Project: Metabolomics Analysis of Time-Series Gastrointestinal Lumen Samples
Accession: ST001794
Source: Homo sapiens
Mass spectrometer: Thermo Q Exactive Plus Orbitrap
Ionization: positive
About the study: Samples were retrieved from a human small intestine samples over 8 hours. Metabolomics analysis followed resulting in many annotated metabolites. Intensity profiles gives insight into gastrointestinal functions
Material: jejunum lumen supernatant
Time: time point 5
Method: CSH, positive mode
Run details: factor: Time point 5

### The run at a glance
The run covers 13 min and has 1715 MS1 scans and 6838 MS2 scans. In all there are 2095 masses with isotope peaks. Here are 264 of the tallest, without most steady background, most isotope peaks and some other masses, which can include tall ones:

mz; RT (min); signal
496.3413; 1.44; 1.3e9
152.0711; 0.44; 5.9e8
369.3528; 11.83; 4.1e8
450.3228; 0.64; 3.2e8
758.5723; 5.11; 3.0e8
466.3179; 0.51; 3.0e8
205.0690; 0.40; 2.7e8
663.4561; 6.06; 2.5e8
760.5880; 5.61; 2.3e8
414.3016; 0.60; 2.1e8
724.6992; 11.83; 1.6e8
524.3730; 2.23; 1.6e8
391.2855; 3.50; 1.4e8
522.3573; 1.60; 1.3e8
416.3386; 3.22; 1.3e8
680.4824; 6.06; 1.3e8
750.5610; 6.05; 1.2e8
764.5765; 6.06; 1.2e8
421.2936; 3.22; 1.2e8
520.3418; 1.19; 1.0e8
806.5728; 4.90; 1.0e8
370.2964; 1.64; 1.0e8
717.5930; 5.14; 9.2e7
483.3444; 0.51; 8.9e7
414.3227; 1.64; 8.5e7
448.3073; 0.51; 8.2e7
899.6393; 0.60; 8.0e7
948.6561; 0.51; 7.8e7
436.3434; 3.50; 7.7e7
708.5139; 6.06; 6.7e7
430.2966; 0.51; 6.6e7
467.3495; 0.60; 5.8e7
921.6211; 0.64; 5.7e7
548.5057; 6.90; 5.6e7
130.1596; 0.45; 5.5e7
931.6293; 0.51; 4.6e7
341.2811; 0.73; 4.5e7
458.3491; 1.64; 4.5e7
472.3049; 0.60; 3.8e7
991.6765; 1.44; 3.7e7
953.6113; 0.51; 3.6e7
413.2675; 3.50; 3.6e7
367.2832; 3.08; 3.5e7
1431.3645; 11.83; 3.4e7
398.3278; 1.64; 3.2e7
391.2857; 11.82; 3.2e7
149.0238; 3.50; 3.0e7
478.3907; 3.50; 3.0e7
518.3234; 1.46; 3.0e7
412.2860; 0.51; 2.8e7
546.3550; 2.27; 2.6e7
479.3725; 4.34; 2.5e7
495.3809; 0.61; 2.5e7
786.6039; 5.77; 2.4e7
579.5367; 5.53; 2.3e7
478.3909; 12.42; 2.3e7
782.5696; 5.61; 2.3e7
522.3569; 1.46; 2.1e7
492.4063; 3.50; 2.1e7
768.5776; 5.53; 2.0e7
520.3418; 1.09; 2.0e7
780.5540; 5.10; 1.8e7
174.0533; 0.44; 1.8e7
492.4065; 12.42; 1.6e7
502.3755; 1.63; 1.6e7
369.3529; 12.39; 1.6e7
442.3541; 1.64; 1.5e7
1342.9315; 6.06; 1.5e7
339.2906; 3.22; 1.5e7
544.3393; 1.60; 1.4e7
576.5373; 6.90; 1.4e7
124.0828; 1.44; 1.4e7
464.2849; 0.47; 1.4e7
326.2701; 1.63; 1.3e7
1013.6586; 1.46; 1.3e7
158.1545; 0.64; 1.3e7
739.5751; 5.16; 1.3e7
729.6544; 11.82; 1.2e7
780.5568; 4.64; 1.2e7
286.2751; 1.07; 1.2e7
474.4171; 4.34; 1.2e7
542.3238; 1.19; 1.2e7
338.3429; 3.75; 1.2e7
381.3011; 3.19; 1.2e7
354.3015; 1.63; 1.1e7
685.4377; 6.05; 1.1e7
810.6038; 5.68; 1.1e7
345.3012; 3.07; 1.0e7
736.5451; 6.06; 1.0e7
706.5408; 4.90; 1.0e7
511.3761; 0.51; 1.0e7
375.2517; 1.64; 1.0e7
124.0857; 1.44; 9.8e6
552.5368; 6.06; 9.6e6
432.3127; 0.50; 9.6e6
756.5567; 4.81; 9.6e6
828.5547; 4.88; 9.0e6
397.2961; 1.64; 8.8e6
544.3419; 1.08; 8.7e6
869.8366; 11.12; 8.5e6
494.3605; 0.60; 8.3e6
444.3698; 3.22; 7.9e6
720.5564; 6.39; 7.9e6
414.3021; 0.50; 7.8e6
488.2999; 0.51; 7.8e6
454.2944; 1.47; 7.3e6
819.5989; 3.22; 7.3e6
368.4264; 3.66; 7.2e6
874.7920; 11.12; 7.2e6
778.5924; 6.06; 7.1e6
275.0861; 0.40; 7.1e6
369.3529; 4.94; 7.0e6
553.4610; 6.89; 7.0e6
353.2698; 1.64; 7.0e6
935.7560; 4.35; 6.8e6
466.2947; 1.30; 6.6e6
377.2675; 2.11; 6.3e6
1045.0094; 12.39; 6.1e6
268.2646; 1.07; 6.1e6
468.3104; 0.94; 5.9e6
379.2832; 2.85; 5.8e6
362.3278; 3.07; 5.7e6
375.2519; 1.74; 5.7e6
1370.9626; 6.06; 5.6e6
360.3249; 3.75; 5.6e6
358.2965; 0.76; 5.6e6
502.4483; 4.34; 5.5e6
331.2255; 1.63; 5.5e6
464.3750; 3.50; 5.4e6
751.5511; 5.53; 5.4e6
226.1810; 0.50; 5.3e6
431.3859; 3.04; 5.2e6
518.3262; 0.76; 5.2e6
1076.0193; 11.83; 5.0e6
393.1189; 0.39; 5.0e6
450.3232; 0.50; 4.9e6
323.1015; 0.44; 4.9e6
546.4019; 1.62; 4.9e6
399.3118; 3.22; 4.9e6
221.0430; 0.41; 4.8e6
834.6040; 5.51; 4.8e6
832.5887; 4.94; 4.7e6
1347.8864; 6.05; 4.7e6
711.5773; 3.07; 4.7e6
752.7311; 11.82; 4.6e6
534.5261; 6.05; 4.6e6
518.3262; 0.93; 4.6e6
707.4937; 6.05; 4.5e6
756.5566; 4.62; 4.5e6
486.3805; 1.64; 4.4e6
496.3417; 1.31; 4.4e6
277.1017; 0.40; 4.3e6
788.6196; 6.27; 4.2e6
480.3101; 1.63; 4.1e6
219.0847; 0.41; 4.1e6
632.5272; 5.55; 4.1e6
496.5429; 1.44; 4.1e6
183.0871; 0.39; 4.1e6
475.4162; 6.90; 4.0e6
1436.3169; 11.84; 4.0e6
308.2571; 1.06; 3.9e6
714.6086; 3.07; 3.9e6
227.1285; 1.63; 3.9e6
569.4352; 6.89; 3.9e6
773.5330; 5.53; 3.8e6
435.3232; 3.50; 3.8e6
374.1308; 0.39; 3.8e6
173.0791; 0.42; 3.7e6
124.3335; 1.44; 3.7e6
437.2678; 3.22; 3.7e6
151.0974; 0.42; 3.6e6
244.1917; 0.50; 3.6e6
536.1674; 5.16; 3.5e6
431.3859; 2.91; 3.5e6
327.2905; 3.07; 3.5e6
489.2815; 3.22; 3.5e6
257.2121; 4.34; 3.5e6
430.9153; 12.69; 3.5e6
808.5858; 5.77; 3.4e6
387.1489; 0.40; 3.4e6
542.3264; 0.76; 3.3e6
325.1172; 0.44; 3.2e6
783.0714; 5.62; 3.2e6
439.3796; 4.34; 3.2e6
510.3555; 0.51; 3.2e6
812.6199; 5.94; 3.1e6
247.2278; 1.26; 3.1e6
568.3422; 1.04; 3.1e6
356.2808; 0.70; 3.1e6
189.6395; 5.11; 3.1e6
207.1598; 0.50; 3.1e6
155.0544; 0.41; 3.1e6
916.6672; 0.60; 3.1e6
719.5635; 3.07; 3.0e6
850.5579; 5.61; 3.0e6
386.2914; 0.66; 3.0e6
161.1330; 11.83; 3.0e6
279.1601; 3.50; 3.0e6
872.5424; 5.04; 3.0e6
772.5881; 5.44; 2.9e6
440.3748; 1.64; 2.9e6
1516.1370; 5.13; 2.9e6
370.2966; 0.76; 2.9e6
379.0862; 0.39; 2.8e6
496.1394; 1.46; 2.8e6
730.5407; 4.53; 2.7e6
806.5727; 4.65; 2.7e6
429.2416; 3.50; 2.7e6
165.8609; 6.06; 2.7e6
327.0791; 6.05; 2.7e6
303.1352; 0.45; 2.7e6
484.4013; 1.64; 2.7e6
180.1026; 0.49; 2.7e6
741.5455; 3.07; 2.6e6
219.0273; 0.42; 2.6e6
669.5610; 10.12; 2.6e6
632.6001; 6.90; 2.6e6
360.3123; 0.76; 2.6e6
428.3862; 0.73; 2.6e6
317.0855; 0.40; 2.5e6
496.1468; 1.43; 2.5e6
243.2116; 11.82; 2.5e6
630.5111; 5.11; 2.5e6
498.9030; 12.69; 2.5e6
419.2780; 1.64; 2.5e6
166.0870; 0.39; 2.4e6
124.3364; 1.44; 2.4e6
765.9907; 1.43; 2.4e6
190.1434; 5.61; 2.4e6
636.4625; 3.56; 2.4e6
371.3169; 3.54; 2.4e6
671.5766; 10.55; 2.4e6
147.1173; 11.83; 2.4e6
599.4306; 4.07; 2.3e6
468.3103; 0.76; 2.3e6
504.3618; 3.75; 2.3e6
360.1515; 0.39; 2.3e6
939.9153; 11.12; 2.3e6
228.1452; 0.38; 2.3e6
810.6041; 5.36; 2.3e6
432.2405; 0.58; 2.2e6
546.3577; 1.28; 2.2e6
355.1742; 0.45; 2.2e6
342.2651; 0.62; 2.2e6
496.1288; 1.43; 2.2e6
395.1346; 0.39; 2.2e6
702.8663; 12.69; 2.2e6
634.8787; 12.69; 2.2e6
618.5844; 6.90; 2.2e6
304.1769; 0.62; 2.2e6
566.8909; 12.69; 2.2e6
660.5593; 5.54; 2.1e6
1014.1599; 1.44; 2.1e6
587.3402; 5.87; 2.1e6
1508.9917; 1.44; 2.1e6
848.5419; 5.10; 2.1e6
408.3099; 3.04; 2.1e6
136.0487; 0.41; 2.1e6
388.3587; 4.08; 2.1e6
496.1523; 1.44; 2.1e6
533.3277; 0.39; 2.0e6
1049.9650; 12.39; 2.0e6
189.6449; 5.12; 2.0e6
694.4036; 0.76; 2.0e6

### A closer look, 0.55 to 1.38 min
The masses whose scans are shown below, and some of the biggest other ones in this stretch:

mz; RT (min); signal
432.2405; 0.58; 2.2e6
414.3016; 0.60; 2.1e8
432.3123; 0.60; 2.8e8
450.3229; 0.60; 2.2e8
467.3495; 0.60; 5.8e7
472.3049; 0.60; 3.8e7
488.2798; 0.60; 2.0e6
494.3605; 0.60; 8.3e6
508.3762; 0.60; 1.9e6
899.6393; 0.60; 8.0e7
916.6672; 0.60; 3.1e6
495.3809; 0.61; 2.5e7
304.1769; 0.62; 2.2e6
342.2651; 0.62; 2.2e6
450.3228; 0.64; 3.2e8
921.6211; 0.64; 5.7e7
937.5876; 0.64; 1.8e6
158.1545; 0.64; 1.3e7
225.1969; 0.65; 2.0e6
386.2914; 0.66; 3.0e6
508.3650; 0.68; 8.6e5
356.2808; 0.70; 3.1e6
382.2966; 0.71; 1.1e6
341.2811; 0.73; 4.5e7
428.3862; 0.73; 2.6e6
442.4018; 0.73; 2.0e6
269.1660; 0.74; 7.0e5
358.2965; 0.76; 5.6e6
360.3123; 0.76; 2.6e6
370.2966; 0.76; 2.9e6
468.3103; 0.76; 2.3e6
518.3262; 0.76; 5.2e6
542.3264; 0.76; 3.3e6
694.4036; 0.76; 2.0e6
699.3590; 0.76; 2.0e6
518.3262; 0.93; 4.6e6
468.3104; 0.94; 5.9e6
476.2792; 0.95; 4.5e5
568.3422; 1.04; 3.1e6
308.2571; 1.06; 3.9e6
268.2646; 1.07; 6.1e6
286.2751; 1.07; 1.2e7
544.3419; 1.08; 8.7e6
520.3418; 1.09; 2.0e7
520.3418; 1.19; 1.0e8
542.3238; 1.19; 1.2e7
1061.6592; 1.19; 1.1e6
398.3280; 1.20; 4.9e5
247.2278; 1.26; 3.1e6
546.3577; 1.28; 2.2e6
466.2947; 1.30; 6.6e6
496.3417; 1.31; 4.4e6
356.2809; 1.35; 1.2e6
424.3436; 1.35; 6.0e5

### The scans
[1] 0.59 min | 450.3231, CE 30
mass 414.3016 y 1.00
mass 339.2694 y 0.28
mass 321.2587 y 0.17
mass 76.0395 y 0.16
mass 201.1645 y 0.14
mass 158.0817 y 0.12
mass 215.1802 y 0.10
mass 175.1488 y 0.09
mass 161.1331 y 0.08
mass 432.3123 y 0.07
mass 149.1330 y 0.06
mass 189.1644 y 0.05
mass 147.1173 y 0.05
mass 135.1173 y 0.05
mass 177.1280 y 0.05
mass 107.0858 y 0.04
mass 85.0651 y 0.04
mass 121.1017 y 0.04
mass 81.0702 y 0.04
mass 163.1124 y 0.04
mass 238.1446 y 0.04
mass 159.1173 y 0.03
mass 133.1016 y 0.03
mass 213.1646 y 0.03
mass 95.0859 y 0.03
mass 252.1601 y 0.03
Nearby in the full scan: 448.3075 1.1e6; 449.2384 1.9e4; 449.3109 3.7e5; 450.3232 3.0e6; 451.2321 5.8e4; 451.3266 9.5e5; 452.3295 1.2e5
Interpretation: [M+H]+ of Glycoursodeoxycholic acid (C26H43NO5); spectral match. CC(CCC(=O)NCC(=O)O)C1CCC2C3C(O)CC4CC(O)CCC4(C)C3CCC12C Alternative with the same formula: glycodeoxycholic acid (CC(CCC(=O)NCC(=O)O)C1CCC2C3CCC4CC(O)CCC4(C)C3CC(O)C12C). Class: Steroids and steroid derivatives.

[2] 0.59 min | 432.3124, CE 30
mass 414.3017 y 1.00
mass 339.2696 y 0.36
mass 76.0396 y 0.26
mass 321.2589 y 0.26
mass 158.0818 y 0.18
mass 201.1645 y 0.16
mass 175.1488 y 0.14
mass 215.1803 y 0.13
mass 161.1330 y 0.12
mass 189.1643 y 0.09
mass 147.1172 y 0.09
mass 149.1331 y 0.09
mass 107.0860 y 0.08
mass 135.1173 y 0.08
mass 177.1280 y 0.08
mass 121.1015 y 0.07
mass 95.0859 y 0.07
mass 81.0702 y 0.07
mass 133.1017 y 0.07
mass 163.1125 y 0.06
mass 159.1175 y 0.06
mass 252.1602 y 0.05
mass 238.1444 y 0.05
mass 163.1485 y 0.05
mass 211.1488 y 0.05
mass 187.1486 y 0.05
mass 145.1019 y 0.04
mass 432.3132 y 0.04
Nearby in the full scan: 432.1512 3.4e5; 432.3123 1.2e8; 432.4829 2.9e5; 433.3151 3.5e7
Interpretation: Appears at about the same time as scan 1, and the two masses fit one molecule, C26H43NO5, as [M+H]+ there and [M+H-H2O]+ here. The ion is then C26H42NO4+.

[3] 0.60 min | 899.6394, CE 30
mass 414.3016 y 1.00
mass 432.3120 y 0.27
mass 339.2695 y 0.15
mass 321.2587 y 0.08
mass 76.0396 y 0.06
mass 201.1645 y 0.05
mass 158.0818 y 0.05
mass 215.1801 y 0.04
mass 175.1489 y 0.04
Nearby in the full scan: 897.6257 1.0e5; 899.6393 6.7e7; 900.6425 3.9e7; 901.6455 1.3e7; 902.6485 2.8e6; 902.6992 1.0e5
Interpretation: Appears at about the same time as scan 1, and the two masses fit one molecule, C26H43NO5, as [M+H]+ there and [2M+H]+ here. So this ion is probably C52H87N2O10+.

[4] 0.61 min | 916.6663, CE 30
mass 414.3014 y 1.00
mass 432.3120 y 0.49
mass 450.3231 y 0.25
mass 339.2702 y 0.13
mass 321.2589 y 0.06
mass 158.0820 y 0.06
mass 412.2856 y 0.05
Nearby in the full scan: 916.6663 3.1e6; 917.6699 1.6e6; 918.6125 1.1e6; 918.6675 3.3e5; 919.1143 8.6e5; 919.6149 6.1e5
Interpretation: Appears at about the same time as scan 1, and the two masses fit one molecule, C26H43NO5, as [M+H]+ there and [2M+NH4]+ here. That would make the ion C52H90N3O10+.

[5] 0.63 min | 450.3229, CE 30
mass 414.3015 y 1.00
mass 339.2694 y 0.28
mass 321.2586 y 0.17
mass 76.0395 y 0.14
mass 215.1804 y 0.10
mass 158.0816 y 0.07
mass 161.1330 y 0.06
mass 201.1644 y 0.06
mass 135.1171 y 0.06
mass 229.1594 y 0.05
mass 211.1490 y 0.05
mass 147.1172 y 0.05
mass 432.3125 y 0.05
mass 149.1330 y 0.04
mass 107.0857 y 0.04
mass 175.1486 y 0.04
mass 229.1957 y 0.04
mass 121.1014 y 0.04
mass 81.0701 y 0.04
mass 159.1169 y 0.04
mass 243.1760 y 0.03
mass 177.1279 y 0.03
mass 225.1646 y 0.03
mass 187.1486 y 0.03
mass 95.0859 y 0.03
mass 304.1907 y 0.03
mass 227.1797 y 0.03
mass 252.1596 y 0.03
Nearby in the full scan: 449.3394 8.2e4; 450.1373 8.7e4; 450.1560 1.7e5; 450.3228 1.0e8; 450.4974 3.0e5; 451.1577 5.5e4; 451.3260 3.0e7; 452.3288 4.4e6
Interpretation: Ion formula C26H44NO5+; adduct and structure open. (p = 1.00)

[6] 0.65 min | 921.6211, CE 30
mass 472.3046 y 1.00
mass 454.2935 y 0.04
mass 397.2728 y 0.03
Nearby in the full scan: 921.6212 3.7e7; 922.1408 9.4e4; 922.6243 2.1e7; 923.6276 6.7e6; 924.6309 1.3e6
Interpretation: Ion formula C52H86N2NaO10+; adduct and structure open. (p = 0.99) Likely class: Steroids and steroid derivatives.

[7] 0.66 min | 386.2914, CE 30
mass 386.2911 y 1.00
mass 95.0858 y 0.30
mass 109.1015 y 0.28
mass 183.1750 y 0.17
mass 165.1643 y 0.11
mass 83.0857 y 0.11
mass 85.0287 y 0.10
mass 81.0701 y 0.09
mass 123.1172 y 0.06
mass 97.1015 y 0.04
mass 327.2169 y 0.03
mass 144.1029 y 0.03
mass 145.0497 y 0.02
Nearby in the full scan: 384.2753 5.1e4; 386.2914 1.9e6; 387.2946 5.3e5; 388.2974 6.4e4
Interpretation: Ion formula C21H40NO5+; adduct and structure open. (p = 1.00)

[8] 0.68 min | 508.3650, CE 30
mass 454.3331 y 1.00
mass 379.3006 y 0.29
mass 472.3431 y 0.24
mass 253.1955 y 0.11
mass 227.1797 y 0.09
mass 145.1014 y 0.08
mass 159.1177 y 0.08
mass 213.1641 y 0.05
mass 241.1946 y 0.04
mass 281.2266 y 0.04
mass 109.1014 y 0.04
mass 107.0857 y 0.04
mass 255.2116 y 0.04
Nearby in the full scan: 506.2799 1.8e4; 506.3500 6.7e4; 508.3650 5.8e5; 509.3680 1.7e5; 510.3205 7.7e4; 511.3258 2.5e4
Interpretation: Likely formula C29H49NO6 ([M+H]+, ion C29H50NO6+). (p = 0.96). Likely class: Steroids and steroid derivatives.
Candidates for C29H49NO6 [M+H]+, with the chance of each:
0.12 CC(CCCC(C)C1CCC2C3C(O)CC4CC(O)CCC4(C)C3CC(O)C12C)C(=O)NCC(=O)O (in silico)
0.88 not listed

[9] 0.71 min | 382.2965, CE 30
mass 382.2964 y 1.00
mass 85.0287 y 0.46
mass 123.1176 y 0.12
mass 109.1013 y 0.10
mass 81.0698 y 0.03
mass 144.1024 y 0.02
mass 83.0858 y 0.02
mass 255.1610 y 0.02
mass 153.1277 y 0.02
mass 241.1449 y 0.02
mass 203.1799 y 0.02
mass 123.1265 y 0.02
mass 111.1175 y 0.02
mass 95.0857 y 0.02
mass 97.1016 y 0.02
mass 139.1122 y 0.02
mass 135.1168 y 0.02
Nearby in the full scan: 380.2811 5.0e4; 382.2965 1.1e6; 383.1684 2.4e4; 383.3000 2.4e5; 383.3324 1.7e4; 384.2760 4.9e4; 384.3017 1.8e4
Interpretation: Ion formula C22H40NO4+; adduct and structure open. (p = 1.00)

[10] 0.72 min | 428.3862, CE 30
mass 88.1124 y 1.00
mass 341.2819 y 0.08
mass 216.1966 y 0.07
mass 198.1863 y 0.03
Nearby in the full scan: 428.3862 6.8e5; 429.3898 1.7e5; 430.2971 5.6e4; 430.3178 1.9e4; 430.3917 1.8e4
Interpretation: C24H50N3O3+ fits the precursor's mass; [M+H]+ of C24H49N3O3. Structure not assigned.

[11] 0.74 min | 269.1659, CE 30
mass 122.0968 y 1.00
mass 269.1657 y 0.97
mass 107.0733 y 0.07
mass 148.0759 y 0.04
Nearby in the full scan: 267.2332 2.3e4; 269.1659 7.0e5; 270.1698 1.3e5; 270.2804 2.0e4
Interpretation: Likely formula C17H20N2O ([M+H]+, ion C17H21N2O+). (p = 0.98) Likely class: Benzene and substituted derivatives.

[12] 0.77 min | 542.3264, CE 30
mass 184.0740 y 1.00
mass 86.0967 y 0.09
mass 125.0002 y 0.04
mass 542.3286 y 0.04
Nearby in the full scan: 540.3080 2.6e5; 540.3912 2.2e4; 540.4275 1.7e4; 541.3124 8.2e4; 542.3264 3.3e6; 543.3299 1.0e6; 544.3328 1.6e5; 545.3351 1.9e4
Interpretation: Ion formula C28H49NO7P+; adduct and structure open. (p = 1.00) Likely class: Glycerophospholipids.

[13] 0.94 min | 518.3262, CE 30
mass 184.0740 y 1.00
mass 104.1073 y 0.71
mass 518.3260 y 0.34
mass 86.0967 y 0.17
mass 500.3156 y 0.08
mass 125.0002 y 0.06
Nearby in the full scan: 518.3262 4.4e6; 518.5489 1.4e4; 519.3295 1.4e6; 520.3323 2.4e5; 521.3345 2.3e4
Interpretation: lysophosphatidylcholine; LPC 18:3; C26H48NO7P; [M+H]+.

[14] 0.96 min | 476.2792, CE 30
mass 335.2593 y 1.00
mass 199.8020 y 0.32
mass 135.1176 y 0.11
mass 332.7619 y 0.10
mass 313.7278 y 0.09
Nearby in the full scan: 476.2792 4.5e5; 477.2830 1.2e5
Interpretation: Lipid: LPE 18:3 (C23H42NO7P, [M+H]+).

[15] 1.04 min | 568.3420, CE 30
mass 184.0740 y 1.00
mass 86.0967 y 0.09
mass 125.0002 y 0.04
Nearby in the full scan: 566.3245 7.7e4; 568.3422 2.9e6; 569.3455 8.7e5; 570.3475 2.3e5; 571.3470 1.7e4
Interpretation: Level 3: LPC 22:6 | C30H50NO7P | [M+H]+. The chain is known only by its carbons and double bonds.

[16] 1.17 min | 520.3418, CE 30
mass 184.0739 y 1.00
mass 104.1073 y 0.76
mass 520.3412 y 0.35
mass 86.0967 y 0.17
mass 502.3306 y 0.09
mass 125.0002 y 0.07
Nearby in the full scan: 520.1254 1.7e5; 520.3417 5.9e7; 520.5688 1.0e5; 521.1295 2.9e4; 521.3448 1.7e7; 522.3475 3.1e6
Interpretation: [M+H]+ of LPC 18:2, C26H50NO7P (rule-based lipid annotation).

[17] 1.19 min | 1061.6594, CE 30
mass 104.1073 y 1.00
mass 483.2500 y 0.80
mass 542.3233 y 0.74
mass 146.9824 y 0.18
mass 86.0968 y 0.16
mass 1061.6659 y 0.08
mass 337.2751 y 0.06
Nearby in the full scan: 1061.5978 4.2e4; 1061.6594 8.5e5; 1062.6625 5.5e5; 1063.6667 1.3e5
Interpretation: Comes out with scan 16, and together they fit one molecule, C26H50NO7P, as [M+H]+ there and [2M+Na]+ here. The ion is then C52H100N2NaO14P2+.

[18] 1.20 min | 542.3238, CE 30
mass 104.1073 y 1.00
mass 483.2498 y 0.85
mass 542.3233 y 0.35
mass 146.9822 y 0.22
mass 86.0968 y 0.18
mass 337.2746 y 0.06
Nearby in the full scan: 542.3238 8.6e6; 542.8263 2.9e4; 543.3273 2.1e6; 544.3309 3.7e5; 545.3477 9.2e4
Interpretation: Appears at about the same time as scan 16, and the two masses fit one molecule, C26H50NO7P, as [M+H]+ there and [M+Na]+ here. The ion is then C26H50NNaO7P+.

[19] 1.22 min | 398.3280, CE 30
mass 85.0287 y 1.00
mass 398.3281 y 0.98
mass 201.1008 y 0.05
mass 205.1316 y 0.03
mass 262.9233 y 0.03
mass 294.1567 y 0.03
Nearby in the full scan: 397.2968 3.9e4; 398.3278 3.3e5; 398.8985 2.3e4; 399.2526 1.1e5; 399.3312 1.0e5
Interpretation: Best ion formula, uncertain: C23H44NO4+. (p = 0.79)

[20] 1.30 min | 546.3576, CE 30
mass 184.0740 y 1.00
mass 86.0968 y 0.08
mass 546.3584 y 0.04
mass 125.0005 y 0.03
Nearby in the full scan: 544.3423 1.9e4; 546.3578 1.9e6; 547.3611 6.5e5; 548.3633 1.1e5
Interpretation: Ion formula C28H53NO7P+; adduct and structure open. (p = 0.99) Likely class: Glycerophospholipids.

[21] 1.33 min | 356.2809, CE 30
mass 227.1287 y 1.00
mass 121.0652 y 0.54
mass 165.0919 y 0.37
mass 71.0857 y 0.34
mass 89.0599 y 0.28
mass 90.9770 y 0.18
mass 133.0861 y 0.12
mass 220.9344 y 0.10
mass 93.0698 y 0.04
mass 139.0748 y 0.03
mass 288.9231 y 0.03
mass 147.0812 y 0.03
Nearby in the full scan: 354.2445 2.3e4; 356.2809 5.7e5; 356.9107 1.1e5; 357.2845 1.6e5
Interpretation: Ion formula C20H38NO4+; adduct and structure open. (p = 1.00)

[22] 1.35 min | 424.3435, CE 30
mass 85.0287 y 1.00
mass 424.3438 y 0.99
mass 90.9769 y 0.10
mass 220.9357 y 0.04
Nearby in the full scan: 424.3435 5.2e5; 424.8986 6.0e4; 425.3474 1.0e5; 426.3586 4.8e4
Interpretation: Ion formula C25H46NO4+; adduct and structure open. (p = 1.00) Likely class: Fatty Acyls.

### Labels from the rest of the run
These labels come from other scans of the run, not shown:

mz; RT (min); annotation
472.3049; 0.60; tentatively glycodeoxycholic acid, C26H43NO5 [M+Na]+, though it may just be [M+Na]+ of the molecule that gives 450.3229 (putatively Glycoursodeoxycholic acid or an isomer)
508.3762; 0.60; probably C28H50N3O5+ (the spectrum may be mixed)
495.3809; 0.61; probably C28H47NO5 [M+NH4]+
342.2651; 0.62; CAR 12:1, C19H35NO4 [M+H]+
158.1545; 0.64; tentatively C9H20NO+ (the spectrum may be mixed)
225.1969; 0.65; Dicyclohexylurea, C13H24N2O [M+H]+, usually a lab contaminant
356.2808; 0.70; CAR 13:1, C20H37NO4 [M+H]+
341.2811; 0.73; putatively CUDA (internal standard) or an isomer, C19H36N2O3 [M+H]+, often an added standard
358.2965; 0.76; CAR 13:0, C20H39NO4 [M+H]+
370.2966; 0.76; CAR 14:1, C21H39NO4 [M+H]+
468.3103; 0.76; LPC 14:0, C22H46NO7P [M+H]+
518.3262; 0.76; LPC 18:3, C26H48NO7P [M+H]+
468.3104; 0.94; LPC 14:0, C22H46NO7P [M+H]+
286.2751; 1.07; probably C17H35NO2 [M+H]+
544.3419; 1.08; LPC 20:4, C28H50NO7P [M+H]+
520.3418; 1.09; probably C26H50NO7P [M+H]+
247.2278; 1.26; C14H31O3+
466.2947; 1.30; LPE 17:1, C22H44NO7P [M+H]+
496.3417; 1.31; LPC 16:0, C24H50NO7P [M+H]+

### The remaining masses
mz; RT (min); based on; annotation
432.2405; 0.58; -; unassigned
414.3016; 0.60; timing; probably [M+H-2H2O]+ of the molecule that gives 450.3229 (putatively Glycoursodeoxycholic acid or an isomer)
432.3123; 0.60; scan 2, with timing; probably [M+H-H2O]+ of the molecule that gives 450.3229 (putatively Glycoursodeoxycholic acid or an isomer)
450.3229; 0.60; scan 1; putatively Glycoursodeoxycholic acid or an isomer, C26H43NO5 [M+H]+
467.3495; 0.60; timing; probably [M+NH4]+ of the molecule that gives 450.3229 (putatively Glycoursodeoxycholic acid or an isomer)
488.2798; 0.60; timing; probably [M+K]+ of the molecule that gives 450.3229 (putatively Glycoursodeoxycholic acid or an isomer)
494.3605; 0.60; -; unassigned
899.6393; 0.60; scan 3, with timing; probably [2M+H]+ of the molecule that gives 450.3229 (putatively Glycoursodeoxycholic acid or an isomer)
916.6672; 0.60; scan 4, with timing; probably [2M+NH4]+ of the molecule that gives 450.3229 (putatively Glycoursodeoxycholic acid or an isomer)
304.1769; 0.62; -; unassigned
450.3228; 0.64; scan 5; C26H44NO5+
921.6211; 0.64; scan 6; C52H86N2NaO10+
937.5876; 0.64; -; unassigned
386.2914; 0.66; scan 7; C21H40NO5+
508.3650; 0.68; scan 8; probably C29H49NO6 [M+H]+
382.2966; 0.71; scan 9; C22H40NO4+
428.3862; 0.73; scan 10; probably C24H49N3O3 [M+H]+
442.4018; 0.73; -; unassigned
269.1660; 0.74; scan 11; probably C17H20N2O [M+H]+
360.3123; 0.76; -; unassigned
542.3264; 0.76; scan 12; C28H49NO7P+
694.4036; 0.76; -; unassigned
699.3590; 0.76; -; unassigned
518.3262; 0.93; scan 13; LPC 18:3, C26H48NO7P [M+H]+
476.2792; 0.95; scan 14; LPE 18:3, C23H42NO7P [M+H]+
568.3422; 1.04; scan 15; LPC 22:6, C30H50NO7P [M+H]+
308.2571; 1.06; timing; probably [M+Na]+ of the molecule that gives 286.2751 (C17H35NO2)
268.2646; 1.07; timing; probably [M+H-H2O]+ of the molecule that gives 286.2751 (C17H35NO2)
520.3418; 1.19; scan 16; LPC 18:2, C26H50NO7P [M+H]+
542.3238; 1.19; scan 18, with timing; probably [M+Na]+ of the molecule that gives 520.3418 (LPC 18:2)
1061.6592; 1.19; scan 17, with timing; probably [2M+Na]+ of the molecule that gives 520.3418 (LPC 18:2)
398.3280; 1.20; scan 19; tentatively C23H44NO4+, in a PEG-type series, so probably a contaminant
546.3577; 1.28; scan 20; C28H53NO7P+
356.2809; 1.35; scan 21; C20H38NO4+
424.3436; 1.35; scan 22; C25H46NO4+

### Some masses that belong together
- At 0.60 min, 7 masses probably come from one molecule, putatively Glycoursodeoxycholic acid or an isomer (C26H43NO5): 450.3229 [M+H]+, 467.3495 [M+NH4]+, 488.2798 [M+K]+, 432.3123 [M+H-H2O]+, 414.3016 [M+H-2H2O]+, 899.6393 [2M+H]+ and 916.6672 [2M+NH4]+.
- At 1.07 min, 3 masses probably come from one molecule, C17H35NO2: 286.2751 [M+H]+, 308.2571 [M+Na]+ and 268.2646 [M+H-H2O]+.
- At 1.19 min, 3 masses probably come from one molecule, LPC 18:2 (C26H50NO7P): 520.3418 [M+H]+, 542.3238 [M+Na]+ and 1061.6592 [2M+Na]+.